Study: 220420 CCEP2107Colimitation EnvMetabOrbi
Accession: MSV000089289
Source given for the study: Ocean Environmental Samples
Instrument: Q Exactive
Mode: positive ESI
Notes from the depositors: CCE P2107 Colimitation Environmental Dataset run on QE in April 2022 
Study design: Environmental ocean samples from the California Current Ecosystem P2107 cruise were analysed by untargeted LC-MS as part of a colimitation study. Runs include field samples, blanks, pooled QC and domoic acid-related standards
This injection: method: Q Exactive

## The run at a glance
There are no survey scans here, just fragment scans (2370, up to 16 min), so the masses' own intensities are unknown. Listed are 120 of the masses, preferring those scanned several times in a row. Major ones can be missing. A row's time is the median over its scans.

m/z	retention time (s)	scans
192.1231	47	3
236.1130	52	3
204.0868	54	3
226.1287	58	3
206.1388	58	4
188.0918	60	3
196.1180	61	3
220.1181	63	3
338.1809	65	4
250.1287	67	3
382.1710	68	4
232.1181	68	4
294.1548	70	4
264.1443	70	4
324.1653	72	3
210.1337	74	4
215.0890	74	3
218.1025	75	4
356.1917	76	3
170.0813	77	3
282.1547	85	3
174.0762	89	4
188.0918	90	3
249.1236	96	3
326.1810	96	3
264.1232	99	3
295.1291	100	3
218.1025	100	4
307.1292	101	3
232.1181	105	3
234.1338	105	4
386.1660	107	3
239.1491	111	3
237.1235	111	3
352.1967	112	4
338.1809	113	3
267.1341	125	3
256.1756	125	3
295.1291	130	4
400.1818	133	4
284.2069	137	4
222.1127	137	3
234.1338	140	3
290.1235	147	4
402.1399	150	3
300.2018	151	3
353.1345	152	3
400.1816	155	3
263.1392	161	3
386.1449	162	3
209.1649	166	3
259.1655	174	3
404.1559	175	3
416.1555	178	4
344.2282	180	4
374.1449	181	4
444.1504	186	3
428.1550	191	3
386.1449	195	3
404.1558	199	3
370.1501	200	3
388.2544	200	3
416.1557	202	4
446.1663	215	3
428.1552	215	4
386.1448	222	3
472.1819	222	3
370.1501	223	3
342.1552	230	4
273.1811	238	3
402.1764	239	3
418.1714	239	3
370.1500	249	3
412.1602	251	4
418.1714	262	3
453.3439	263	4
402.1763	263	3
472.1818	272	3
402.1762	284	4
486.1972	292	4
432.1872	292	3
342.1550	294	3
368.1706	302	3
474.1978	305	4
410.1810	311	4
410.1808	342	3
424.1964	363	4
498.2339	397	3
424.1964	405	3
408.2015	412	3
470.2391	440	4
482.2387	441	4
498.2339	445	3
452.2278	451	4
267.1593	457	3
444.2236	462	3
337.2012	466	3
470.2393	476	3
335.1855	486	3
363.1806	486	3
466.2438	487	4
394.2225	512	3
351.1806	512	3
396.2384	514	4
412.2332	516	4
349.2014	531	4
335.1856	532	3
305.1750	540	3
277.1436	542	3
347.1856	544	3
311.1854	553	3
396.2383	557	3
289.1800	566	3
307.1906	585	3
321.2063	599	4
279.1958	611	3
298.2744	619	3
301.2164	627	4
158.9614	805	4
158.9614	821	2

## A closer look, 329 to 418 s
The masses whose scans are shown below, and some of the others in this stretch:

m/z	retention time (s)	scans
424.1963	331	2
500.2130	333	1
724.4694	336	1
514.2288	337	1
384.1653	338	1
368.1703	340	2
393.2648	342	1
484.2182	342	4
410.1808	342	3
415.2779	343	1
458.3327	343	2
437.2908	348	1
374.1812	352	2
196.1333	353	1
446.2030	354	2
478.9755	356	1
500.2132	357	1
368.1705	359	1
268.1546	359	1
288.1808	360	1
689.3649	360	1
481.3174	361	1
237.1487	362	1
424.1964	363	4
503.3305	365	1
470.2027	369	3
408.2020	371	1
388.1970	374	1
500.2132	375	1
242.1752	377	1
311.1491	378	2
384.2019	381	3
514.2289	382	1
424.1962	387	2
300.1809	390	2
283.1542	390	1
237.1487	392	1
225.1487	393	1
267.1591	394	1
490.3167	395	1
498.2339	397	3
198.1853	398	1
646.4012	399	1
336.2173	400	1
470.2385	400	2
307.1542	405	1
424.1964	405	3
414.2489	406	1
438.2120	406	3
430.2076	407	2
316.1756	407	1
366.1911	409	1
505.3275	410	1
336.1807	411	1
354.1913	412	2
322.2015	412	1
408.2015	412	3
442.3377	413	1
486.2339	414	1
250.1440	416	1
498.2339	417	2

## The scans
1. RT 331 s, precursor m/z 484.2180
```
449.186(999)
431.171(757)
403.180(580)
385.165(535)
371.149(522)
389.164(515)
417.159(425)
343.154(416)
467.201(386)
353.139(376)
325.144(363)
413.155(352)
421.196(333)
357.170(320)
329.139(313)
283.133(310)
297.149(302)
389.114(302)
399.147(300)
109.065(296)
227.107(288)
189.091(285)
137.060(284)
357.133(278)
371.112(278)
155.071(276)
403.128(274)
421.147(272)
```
Composition C23H34NO10+; not identified further.
Assigned peaks: 109.065 = C7H9O+ | 137.060 = C8H9O2+ | 155.071 = C8H11O3+ | 189.091 = C12H13O2+ | 227.107 = C15H15O2+ | 325.144 = C20H21O4+ | 343.154 = C20H23O5+ | 353.139 = C21H21O5+ | 357.133 = C20H21O6+ | 357.170 = C21H25O5+ | 371.149 = C21H23O6+ | 385.165 = C22H25O6+ | 421.196 = C18H31NO10+• | 431.171 = C23H27O8+ loss of 2 H2O + NH3

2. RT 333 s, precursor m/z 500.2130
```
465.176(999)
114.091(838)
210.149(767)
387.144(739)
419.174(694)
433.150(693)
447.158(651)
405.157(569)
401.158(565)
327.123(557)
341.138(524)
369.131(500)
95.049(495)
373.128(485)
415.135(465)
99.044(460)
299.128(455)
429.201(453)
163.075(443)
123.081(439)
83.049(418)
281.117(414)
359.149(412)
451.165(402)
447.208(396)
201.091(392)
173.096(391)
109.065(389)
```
Composition C23H34NO11+; not identified further.
Assigned peaks: 83.049 = C5H7O+ | 95.049 = C6H7O+ | 99.044 = C5H7O2+ | 109.065 = C7H9O+ | 123.081 = C8H11O+ | 163.075 = C10H11O2+ | 173.096 = C12H13O+ | 201.091 = C13H13O2+ | 210.149 = C12H20NO2+ | 341.138 = C20H21O5+ | 359.149 = C20H23O6+ | 373.128 = C20H21O7+ | 387.144 = C21H23O7+ | 429.201 = C20H31NO9+• | 433.150 = C22H25O9+ | 465.176 = C23H29O10+ loss of H2O + NH3

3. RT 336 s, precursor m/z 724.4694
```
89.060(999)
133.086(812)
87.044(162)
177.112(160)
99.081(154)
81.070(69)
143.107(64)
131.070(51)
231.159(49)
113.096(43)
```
Ion formula probably C32H70NO16+.
Assigned peaks: 81.070 = C6H9+ | 87.044 = C4H7O2+ | 89.060 = C4H9O2+ | 99.081 = C6H11O+ | 113.096 = C7H13O+ | 131.070 = C6H11O3+ | 133.086 = C6H13O3+ | 143.107 = C8H15O2+ | 177.112 = C8H17O4+ | 231.159 = C12H23O4+
Possible structures for C32H66O16 [M+NH4]+ (probability): OCCOCCOCCOCCOCCOCCOCCOCCCCOCCOCCOCCOCCOCCOCCOCCO (in silico): 11% | CCOCCOCCOCCOCCOCCOCCOCCOCCOCCOCCOCCOCCOCCOCCOCCO: 4% | other: 85%

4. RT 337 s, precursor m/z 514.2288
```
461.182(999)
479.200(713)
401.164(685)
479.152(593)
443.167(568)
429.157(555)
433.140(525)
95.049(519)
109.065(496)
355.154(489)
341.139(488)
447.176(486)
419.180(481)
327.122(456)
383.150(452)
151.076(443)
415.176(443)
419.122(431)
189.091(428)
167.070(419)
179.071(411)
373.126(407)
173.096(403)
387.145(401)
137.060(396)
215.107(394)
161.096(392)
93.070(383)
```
Composition C24H36NO11+; not identified further.
Assigned peaks: 93.070 = C7H9+ | 95.049 = C6H7O+ | 109.065 = C7H9O+ | 137.060 = C8H9O2+ | 151.076 = C9H11O2+ | 161.096 = C11H13O+ | 167.070 = C9H11O3+ | 173.096 = C12H13O+ | 179.071 = C10H11O3+ | 189.091 = C12H13O2+ | 215.107 = C14H15O2+ | 355.154 = C21H23O5+ | 383.150 = C22H23O6+ | 387.145 = C21H23O7+ | 415.176 = C23H27O7+ | 419.180 = C18H29NO10+• | 461.182 = C24H29O9+ loss of 2 H2O + NH3

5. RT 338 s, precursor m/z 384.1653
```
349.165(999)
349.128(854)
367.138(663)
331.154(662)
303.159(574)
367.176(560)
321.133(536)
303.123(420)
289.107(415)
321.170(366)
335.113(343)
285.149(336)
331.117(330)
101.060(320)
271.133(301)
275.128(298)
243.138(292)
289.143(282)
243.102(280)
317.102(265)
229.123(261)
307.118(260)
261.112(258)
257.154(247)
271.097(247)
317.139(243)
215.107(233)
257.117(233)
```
Ion C18H26NO8+, likely [M+NH4]+ of C18H22O8; structure open.
Assigned peaks: 101.060 = C5H9O2+ | 215.107 = C14H15O2+ loss of C4H11NO6 | 229.123 = C15H17O2+ loss of C3H9NO6 | 243.102 = C15H15O3+ | 243.138 = C16H19O2+ loss of C2H7NO6 | 257.117 = C16H17O3+ | 257.154 = C17H21O2+ loss of CH5NO6 | 261.112 = C15H17O4+ loss of C3H9NO4 | 271.097 = C16H15O4+ | 271.133 = C17H19O3+ | 275.128 = C16H19O4+ loss of C2H7NO4 | 289.107 = C16H17O5+ | 289.143 = C17H21O4+ loss of CH5NO4 | 303.123 = C17H19O5+ | 307.118 = C16H19O6+ loss of C2H7NO2 | 317.102 = C17H17O6+ | 321.133 = C17H21O6+ loss of CH5NO2 | 331.117 = C18H19O6+ loss of 2 H2O + NH3 | 335.113 = C17H19O7+ | 349.128 = C18H21O7+ loss of H2O + NH3 | 367.138 = C18H23O8+ loss of NH3

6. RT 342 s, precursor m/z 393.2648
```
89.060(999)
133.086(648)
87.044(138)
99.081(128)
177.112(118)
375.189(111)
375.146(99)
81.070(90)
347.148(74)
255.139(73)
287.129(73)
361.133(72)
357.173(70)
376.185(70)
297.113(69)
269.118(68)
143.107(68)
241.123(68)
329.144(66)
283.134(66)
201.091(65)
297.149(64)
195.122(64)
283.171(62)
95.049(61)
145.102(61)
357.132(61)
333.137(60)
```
Ion formula probably C23H37O5+.
Assigned peaks: 81.070 = C6H9+ | 87.044 = C4H7O2+ | 95.049 = C6H7O+ | 99.081 = C6H11O+ | 143.107 = C8H15O2+ | 145.102 = C11H13+ | 201.091 = C13H13O2+

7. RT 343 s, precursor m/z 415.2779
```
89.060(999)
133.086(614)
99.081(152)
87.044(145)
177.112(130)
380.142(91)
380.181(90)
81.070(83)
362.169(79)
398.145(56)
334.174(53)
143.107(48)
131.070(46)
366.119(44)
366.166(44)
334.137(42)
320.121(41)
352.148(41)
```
Small ions: 133.086 C6H13O3+, 99.081 C6H11O+, 89.060 C4H9O2+, 87.044 C4H7O2+, 81.070 C6H9+. Commonly read as 133.086 (polyethylene glycol unit), 89.060 (polyethylene glycol unit), though other structures fit.

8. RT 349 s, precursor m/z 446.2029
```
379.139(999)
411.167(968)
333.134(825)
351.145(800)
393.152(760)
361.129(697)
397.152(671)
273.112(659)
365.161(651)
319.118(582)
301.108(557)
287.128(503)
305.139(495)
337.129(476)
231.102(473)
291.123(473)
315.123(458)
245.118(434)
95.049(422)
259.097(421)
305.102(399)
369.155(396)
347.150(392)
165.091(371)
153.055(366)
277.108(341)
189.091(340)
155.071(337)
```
Ion C20H32NO10+, likely [M+NH4]+ of C20H28O10; structure open.
Assigned peaks: 95.049 = C6H7O+ | 153.055 = C8H9O3+ | 155.071 = C8H11O3+ | 165.091 = C10H13O2+ | 189.091 = C12H13O2+ | 231.102 = C14H15O3+ | 245.118 = C15H17O3+ | 287.128 = C17H19O4+ | 301.108 = C17H17O5+ | 305.139 = C17H21O5+ | 315.123 = C18H19O5+ | 319.118 = C17H19O6+ | 333.134 = C18H21O6+ | 337.129 = C17H21O7+ | 347.150 = C19H23O6+ | 351.145 = C18H23O7+ | 361.129 = C19H21O7+ | 365.161 = C19H25O7+ | 369.155 = C18H25O8+ loss of C2H7NO2 | 379.139 = C19H23O8+ | 411.167 = C20H27O9+ loss of H2O + NH3

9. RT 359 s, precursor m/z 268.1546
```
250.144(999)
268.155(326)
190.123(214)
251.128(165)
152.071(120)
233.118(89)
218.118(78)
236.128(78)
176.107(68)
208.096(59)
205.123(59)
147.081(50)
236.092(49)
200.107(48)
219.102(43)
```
Composition C14H22NO4+; not identified further.
Assigned peaks: 147.081 = C10H11O+ loss of C4H11NO3 | 152.071 = C8H10NO2+ loss of C6H12O2 | 176.107 = C11H14NO+ loss of C3H8O3 | 190.123 = C12H16NO+ loss of C2H6O3 | 200.107 = C13H14NO+ | 205.123 = C13H17O2+ loss of CH5NO2 | 218.118 = C13H16NO2+ | 219.102 = C13H15O3+ | 233.118 = C14H17O3+ loss of H2O + NH3 | 236.128 = C13H18NO3+ loss of CH4O | 250.144 = C14H20NO3+ loss of H2O | 251.128 = C14H19O4+ loss of NH3 | 268.155 = C14H22NO4+ precursor

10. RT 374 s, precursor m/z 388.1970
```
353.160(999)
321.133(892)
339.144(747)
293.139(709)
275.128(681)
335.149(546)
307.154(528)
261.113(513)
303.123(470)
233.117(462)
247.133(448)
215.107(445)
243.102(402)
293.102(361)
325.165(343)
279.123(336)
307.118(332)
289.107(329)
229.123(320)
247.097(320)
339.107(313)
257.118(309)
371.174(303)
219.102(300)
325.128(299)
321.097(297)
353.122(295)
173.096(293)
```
Ion C18H30NO8+, likely [M+NH4]+ of C18H26O8; structure open.
Assigned peaks: 173.096 = C12H13O+ | 229.123 = C15H17O2+ | 243.102 = C15H15O3+ | 247.133 = C15H19O3+ | 257.118 = C16H17O3+ | 261.113 = C15H17O4+ | 275.128 = C16H19O4+ | 279.123 = C15H19O5+ | 289.107 = C16H17O5+ | 293.102 = C15H17O6+ | 293.139 = C16H21O5+ | 303.123 = C17H19O5+ | 307.118 = C16H19O6+ | 307.154 = C17H23O5+ | 321.133 = C17H21O6+ | 325.128 = C16H21O7+ | 325.165 = C17H25O6+ loss of CH5NO2 | 335.149 = C18H23O6+ loss of 2 H2O + NH3 | 339.144 = C17H23O7+ | 353.160 = C18H25O7+ loss of H2O + NH3

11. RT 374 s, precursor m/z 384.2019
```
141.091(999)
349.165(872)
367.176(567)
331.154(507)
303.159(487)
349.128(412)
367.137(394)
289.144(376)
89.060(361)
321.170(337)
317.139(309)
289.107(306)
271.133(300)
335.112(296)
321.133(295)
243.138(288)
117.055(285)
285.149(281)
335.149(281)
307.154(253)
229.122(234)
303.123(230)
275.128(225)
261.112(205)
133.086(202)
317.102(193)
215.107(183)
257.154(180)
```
Ion C19H30NO7+, likely [M+NH4]+ of C19H26O7; structure open.
Assigned peaks: 89.060 = C4H9O2+ | 117.055 = C5H9O3+ | 133.086 = C6H13O3+ | 141.091 = C8H13O2+ | 243.138 = C16H19O2+ | 257.154 = C17H21O2+ | 271.133 = C17H19O3+ | 275.128 = C16H19O4+ | 285.149 = C18H21O3+ | 289.107 = C16H17O5+ | 289.144 = C17H21O4+ | 303.123 = C17H19O5+ | 303.159 = C18H23O4+ | 307.154 = C17H23O5+ loss of C2H7NO2 | 317.139 = C18H21O5+ | 321.133 = C17H21O6+ | 321.170 = C18H25O5+ loss of CH5NO2 | 331.154 = C19H23O5+ loss of 2 H2O + NH3 | 335.149 = C18H23O6+ | 349.165 = C19H25O6+ loss of H2O + NH3 | 367.176 = C19H27O7+ loss of NH3

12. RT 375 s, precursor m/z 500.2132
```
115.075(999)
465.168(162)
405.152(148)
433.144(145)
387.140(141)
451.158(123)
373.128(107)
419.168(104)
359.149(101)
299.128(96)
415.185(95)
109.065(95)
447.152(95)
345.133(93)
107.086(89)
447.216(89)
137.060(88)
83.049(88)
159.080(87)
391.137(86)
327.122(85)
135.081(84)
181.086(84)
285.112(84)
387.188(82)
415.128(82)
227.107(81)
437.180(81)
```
Ion C23H34NO11+, likely [M+NH4]+ of C23H30O11; structure open.
Assigned peaks: 83.049 = C5H7O+ | 107.086 = C8H11+ | 109.065 = C7H9O+ | 115.075 = C6H11O2+ | 135.081 = C9H11O+ | 137.060 = C8H9O2+ | 159.080 = C11H11O+ | 181.086 = C10H13O3+ | 227.107 = C15H15O2+ | 359.149 = C20H23O6+ | 373.128 = C20H21O7+ | 437.180 = C22H29O9+ loss of CH5NO2

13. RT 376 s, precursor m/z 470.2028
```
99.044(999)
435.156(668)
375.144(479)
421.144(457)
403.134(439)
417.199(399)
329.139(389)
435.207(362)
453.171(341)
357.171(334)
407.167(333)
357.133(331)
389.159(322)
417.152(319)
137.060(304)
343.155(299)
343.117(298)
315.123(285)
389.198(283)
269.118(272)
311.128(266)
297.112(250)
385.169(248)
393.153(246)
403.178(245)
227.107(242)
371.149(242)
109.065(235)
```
Composition C22H32NO10+; not identified further.
Assigned peaks: 99.044 = C5H7O2+ | 109.065 = C7H9O+ | 137.060 = C8H9O2+ | 227.107 = C15H15O2+ | 311.128 = C19H19O4+ | 329.139 = C19H21O5+ | 343.117 = C19H19O6+ | 343.155 = C20H23O5+ | 357.133 = C20H21O6+ | 357.171 = C21H25O5+ | 371.149 = C21H23O6+ | 375.144 = C20H23O7+ | 389.159 = C21H25O7+ | 417.199 = C19H31NO9+•

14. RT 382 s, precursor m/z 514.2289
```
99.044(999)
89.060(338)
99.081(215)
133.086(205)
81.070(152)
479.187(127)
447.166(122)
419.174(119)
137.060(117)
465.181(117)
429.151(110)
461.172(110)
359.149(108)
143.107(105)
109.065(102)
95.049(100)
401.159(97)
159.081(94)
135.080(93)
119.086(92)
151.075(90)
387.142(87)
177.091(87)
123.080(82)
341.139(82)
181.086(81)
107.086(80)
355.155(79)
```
Ion C24H36NO11+, likely [M+NH4]+ of C24H32O11; structure open.
Assigned peaks: 81.070 = C6H9+ | 89.060 = C4H9O2+ | 95.049 = C6H7O+ | 99.044 = C5H7O2+ | 99.081 = C6H11O+ | 107.086 = C8H11+ | 109.065 = C7H9O+ | 119.086 = C9H11+ | 123.080 = C8H11O+ | 133.086 = C6H13O3+ | 135.080 = C9H11O+ | 137.060 = C8H9O2+ | 143.107 = C8H15O2+ | 151.075 = C9H11O2+ | 159.081 = C11H11O+ | 177.091 = C11H13O2+ | 181.086 = C10H13O3+ | 355.155 = C21H23O5+ | 401.159 = C22H25O7+ | 447.166 = C23H27O9+

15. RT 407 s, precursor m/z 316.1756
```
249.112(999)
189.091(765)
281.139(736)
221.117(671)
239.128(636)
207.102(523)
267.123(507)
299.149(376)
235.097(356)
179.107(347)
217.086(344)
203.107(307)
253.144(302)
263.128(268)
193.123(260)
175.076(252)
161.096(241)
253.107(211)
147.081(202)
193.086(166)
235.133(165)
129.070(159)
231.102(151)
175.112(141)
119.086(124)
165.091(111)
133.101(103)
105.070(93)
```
Ion C15H26NO6+, likely [M+NH4]+ of C15H22O6; structure open.
Assigned peaks: 105.070 = C8H9+ | 119.086 = C9H11+ loss of C6H15NO6 | 129.070 = C10H9+ | 133.101 = C10H13+ loss of C5H13NO6 | 147.081 = C10H11O+ | 161.096 = C11H13O+ | 165.091 = C10H13O2+ loss of C5H13NO4 | 175.112 = C12H15O+ | 179.107 = C11H15O2+ loss of C4H11NO4 | 189.091 = C12H13O2+ | 193.123 = C12H17O2+ loss of C3H9NO4 | 203.107 = C13H15O2+ | 207.102 = C12H15O3+ | 217.086 = C13H13O3+ | 221.117 = C13H17O3+ | 231.102 = C14H15O3+ | 235.097 = C13H15O4+ | 235.133 = C14H19O3+ | 239.128 = C13H19O4+ loss of C2H7NO2 | 249.112 = C14H17O4+ | 253.107 = C13H17O5+ | 253.144 = C14H21O4+ loss of CH5NO2 | 263.128 = C15H19O4+ loss of 2 H2O + NH3 | 267.123 = C14H19O5+ | 281.139 = C15H21O5+ loss of H2O + NH3 | 299.149 = C15H23O6+ loss of NH3

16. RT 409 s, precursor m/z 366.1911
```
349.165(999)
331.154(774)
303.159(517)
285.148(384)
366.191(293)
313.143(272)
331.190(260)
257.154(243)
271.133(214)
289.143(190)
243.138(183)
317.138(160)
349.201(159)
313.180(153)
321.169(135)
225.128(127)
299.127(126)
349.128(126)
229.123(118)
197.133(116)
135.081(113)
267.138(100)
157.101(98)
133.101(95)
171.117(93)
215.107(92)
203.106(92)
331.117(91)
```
Composition C19H28NO6+; not identified further.
Assigned peaks: 133.101 = C10H13+ | 135.081 = C9H11O+ | 157.101 = C12H13+ | 171.117 = C13H15+ loss of C6H13NO6 | 197.133 = C15H17+ loss of C4H11NO6 | 203.106 = C13H15O2+ loss of C6H13NO4 | 215.107 = C14H15O2+ loss of C5H13NO4 | 225.128 = C16H17O+ | 229.123 = C15H17O2+ loss of C4H11NO4 | 243.138 = C16H19O2+ loss of C3H9NO4 | 257.154 = C17H21O2+ loss of C2H7NO4 | 267.138 = C18H19O2+ | 271.133 = C17H19O3+ | 285.148 = C18H21O3+ | 289.143 = C17H21O4+ loss of C2H7NO2 | 303.159 = C18H23O4+ loss of CH5NO2 | 313.143 = C19H21O4+ loss of 2 H2O + NH3 | 317.138 = C18H21O5+ | 321.169 = C18H25O5+ loss of CH3NO | 331.154 = C19H23O5+ loss of H2O + NH3 | 349.165 = C19H25O6+ loss of NH3 | 366.191 = C19H28NO6+ precursor

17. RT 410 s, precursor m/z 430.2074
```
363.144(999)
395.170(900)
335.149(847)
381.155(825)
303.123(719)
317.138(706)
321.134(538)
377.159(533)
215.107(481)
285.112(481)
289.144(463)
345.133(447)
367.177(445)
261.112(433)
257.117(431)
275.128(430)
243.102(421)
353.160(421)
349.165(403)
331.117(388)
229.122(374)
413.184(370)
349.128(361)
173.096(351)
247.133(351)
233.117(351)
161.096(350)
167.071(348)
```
Ion C20H32NO9+, likely [M+NH4]+ of C20H28O9; structure open.
Assigned peaks: 161.096 = C11H13O+ | 167.071 = C9H11O3+ | 173.096 = C12H13O+ | 215.107 = C14H15O2+ | 229.122 = C15H17O2+ | 233.117 = C14H17O3+ loss of C6H15NO6 | 247.133 = C15H19O3+ loss of C5H13NO6 | 285.112 = C17H17O4+ | 289.144 = C17H21O4+ | 303.123 = C17H19O5+ | 317.138 = C18H21O5+ | 321.134 = C17H21O6+ | 331.117 = C18H19O6+ | 335.149 = C18H23O6+ | 345.133 = C19H21O6+ | 349.128 = C18H21O7+ | 349.165 = C19H25O6+ | 353.160 = C18H25O7+ loss of C2H7NO2 | 363.144 = C19H23O7+ | 381.155 = C19H25O8+ | 395.170 = C20H27O8+ loss of H2O + NH3

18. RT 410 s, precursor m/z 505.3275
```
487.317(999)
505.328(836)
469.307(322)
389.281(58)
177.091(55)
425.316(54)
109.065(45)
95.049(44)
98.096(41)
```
Composition C28H45N2O6+; not identified further.
Assigned peaks: 95.049 = C6H7O+ | 98.096 = C6H12N+ | 109.065 = C7H9O+ | 177.091 = C11H13O2+ | 389.281 = C23H37N2O3+ loss of C5H8O3 | 425.316 = C27H41N2O2+ loss of CH4O4 | 469.307 = C28H41N2O4+ loss of 2 H2O | 487.317 = C28H43N2O5+ loss of H2O | 505.328 = C28H45N2O6+ precursor

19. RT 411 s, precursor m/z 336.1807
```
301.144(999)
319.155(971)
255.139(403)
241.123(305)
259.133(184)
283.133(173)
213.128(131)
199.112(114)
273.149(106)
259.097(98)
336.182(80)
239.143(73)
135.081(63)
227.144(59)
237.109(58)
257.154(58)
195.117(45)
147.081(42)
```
Ion C18H26NO5+, likely [M+NH4]+ of C18H22O5; structure open.
Assigned peaks: 135.081 = C9H11O+ | 147.081 = C10H11O+ loss of C8H15NO4 | 195.117 = C15H15+ | 199.112 = C14H15O+ loss of C4H11NO4 | 213.128 = C15H17O+ loss of C3H9NO4 | 227.144 = C16H19O+ loss of C2H7NO4 | 239.143 = C17H19O+ | 241.123 = C16H17O2+ | 255.139 = C17H19O2+ | 257.154 = C17H21O2+ loss of CH5NO3 | 259.097 = C15H15O4+ | 259.133 = C16H19O3+ loss of C2H7NO2 | 273.149 = C17H21O3+ loss of CH5NO2 | 283.133 = C18H19O3+ loss of 2 H2O + NH3 | 301.144 = C18H21O4+ loss of H2O + NH3 | 319.155 = C18H23O5+ loss of NH3 | 336.182 = C18H26NO5+ precursor

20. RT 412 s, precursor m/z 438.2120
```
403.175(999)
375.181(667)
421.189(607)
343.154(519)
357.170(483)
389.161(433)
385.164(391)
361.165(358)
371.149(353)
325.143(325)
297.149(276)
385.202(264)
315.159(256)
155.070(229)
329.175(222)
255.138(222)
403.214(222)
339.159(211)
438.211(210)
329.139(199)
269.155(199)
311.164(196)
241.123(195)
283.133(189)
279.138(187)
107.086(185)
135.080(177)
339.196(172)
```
Ion C22H32NO8+, likely [M+NH4]+ of C22H28O8; structure open. Class: Prenol lipids.
Assigned peaks: 107.086 = C8H11+ | 135.080 = C9H11O+ | 155.070 = C8H11O3+ | 241.123 = C16H17O2+ loss of C6H15NO6 | 255.138 = C17H19O2+ loss of C5H13NO6 | 269.155 = C18H21O2+ loss of C4H11NO6 | 279.138 = C19H19O2+ | 297.149 = C19H21O3+ | 311.164 = C20H23O3+ | 315.159 = C19H23O4+ loss of C3H9NO4 | 325.143 = C20H21O4+ | 329.139 = C19H21O5+ | 329.175 = C20H25O4+ loss of C2H7NO4 | 339.159 = C21H23O4+ | 343.154 = C20H23O5+ | 357.170 = C21H25O5+ | 361.165 = C20H25O6+ loss of C2H7NO2 | 371.149 = C21H23O6+ | 375.181 = C21H27O6+ loss of CH5NO2 | 385.164 = C22H25O6+ loss of 2 H2O + NH3 | 389.161 = C21H25O7+ | 403.175 = C22H27O7+ loss of H2O + NH3 | 438.211 = C22H32NO8+ precursor

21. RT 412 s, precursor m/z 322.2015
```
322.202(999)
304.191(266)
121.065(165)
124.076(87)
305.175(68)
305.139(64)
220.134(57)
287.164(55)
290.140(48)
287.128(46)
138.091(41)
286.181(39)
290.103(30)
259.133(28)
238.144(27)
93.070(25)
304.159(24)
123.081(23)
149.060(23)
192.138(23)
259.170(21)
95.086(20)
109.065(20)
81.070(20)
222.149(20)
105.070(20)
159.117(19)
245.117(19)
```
Composition C18H28NO4+; not identified further.
Assigned peaks: 81.070 = C6H9+ | 93.070 = C7H9+ | 95.086 = C7H11+ | 105.070 = C8H9+ | 109.065 = C7H9O+ | 121.065 = C8H9O+ | 123.081 = C8H11O+ loss of C10H17NO3 | 124.076 = C7H10NO+ loss of C11H18O3 | 138.091 = C8H12NO+ loss of C10H16O3 | 149.060 = C9H9O2+ loss of C9H19NO2 | 159.117 = C12H15+ loss of C6H13NO4 | 192.138 = C12H18NO+ loss of C6H10O3 | 220.134 = C13H18NO2+ loss of C5H10O2 | 222.149 = C13H20NO2+ loss of C5H8O2 | 238.144 = C13H20NO3+ loss of C5H8O | 245.117 = C15H17O3+ | 259.133 = C16H19O3+ | 259.170 = C17H23O2+ loss of CH5NO2 | 286.181 = C18H24NO2+ loss of 2 H2O | 287.164 = C18H23O3+ loss of H2O + NH3 | 304.191 = C18H26NO3+ loss of H2O | 305.175 = C18H25O4+ loss of NH3 | 322.202 = C18H28NO4+ precursor

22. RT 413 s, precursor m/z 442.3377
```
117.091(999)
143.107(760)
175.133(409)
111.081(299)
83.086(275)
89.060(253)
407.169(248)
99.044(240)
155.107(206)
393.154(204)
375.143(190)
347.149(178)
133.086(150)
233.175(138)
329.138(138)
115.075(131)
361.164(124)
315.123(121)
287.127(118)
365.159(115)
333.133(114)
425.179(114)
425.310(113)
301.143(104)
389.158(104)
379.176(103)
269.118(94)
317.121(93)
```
Ion C21H48NO8+, likely [M+NH4]+ of C21H44O8; structure open. Class: Organooxygen compounds.
Assigned peaks: 83.086 = C6H11+ | 89.060 = C4H9O2+ | 99.044 = C5H7O2+ | 111.081 = C7H11O+ | 115.075 = C6H11O2+ | 117.091 = C6H13O2+ | 133.086 = C6H13O3+ | 143.107 = C8H15O2+ | 155.107 = C9H15O2+ | 175.133 = C9H19O3+ | 233.175 = C12H25O4+ | 425.310 = C21H45O8+ loss of NH3

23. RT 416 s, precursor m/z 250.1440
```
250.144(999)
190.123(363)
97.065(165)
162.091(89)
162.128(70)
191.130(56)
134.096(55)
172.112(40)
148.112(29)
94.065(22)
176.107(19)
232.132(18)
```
Composition C14H20NO3+; not identified further.
Assigned peaks: 94.065 = C6H8N+ loss of C8H12O3 | 97.065 = C6H9O+ loss of C8H11NO2 | 134.096 = C9H12N+ loss of C5H8O3 | 148.112 = C10H14N+ loss of C4H6O3 | 162.091 = C10H12NO+ loss of C4H8O2 | 162.128 = C11H16N+ loss of C3H4O3 | 172.112 = C12H14N+ loss of C2H6O3 | 176.107 = C11H14NO+ loss of C3H6O2 | 190.123 = C12H16NO+ loss of C2H4O2 | 191.130 = C12H17NO+• | 250.144 = C14H20NO3+ precursor

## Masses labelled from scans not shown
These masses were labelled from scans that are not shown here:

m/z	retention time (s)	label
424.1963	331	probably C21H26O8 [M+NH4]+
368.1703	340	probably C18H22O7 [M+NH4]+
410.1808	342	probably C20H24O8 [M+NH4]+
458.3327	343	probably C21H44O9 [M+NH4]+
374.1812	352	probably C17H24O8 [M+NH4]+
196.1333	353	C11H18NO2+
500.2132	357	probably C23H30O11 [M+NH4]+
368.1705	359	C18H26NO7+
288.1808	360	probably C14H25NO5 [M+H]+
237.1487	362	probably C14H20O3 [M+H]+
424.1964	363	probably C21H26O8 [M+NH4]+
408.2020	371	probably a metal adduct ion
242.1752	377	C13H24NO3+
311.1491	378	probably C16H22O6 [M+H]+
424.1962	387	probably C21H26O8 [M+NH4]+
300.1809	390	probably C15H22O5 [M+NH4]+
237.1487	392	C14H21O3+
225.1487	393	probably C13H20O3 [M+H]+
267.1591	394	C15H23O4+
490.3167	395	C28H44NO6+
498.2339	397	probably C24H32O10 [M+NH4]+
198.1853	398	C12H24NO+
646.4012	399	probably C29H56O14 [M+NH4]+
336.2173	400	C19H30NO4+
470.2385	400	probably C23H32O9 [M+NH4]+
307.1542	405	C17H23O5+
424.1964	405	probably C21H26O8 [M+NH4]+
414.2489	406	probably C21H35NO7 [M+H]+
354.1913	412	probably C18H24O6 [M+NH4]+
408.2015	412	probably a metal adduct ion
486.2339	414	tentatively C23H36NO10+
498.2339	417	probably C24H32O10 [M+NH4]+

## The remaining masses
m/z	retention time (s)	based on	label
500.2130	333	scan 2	C23H34NO11+
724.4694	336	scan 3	tentatively C32H70NO16+, in a PEG-type series, so probably a contaminant
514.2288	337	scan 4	C24H36NO11+
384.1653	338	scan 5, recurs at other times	probably C18H22O8 [M+NH4]+ (perhaps background, or a peak's tail)
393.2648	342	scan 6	tentatively C23H37O5+
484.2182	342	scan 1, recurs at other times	C23H34NO10+ (perhaps background, or a peak's tail)
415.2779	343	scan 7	unlabelled
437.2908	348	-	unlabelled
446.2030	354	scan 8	probably C20H28O10 [M+NH4]+
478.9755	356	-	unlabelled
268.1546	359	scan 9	C14H22NO4+
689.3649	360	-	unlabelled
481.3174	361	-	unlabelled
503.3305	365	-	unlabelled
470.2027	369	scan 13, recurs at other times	C22H32NO10+ (perhaps background, or a peak's tail)
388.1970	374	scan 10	probably C18H26O8 [M+NH4]+
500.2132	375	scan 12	probably C23H30O11 [M+NH4]+
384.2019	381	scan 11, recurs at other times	probably C19H26O7 [M+NH4]+ (perhaps background, or a peak's tail)
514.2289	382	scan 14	probably C24H32O11 [M+NH4]+
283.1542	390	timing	probably [M+H]+ of the molecule that gives 300.1809 (C15H22O5)
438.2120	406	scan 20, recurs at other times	probably C22H28O8 [M+NH4]+ (perhaps background, or a peak's tail)
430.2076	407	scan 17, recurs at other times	probably C20H28O9 [M+NH4]+ (perhaps background, or a peak's tail)
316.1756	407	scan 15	probably C15H22O6 [M+NH4]+
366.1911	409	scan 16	C19H28NO6+
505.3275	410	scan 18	C28H45N2O6+
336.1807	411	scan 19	probably C18H22O5 [M+NH4]+
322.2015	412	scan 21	C18H28NO4+
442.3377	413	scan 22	probably C21H44O8 [M+NH4]+
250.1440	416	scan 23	C14H20NO3+

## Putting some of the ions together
- At 390 s, 2 masses probably come from one molecule, C15H22O5: 300.1809 [M+NH4]+ and 283.1542 [M+H]+.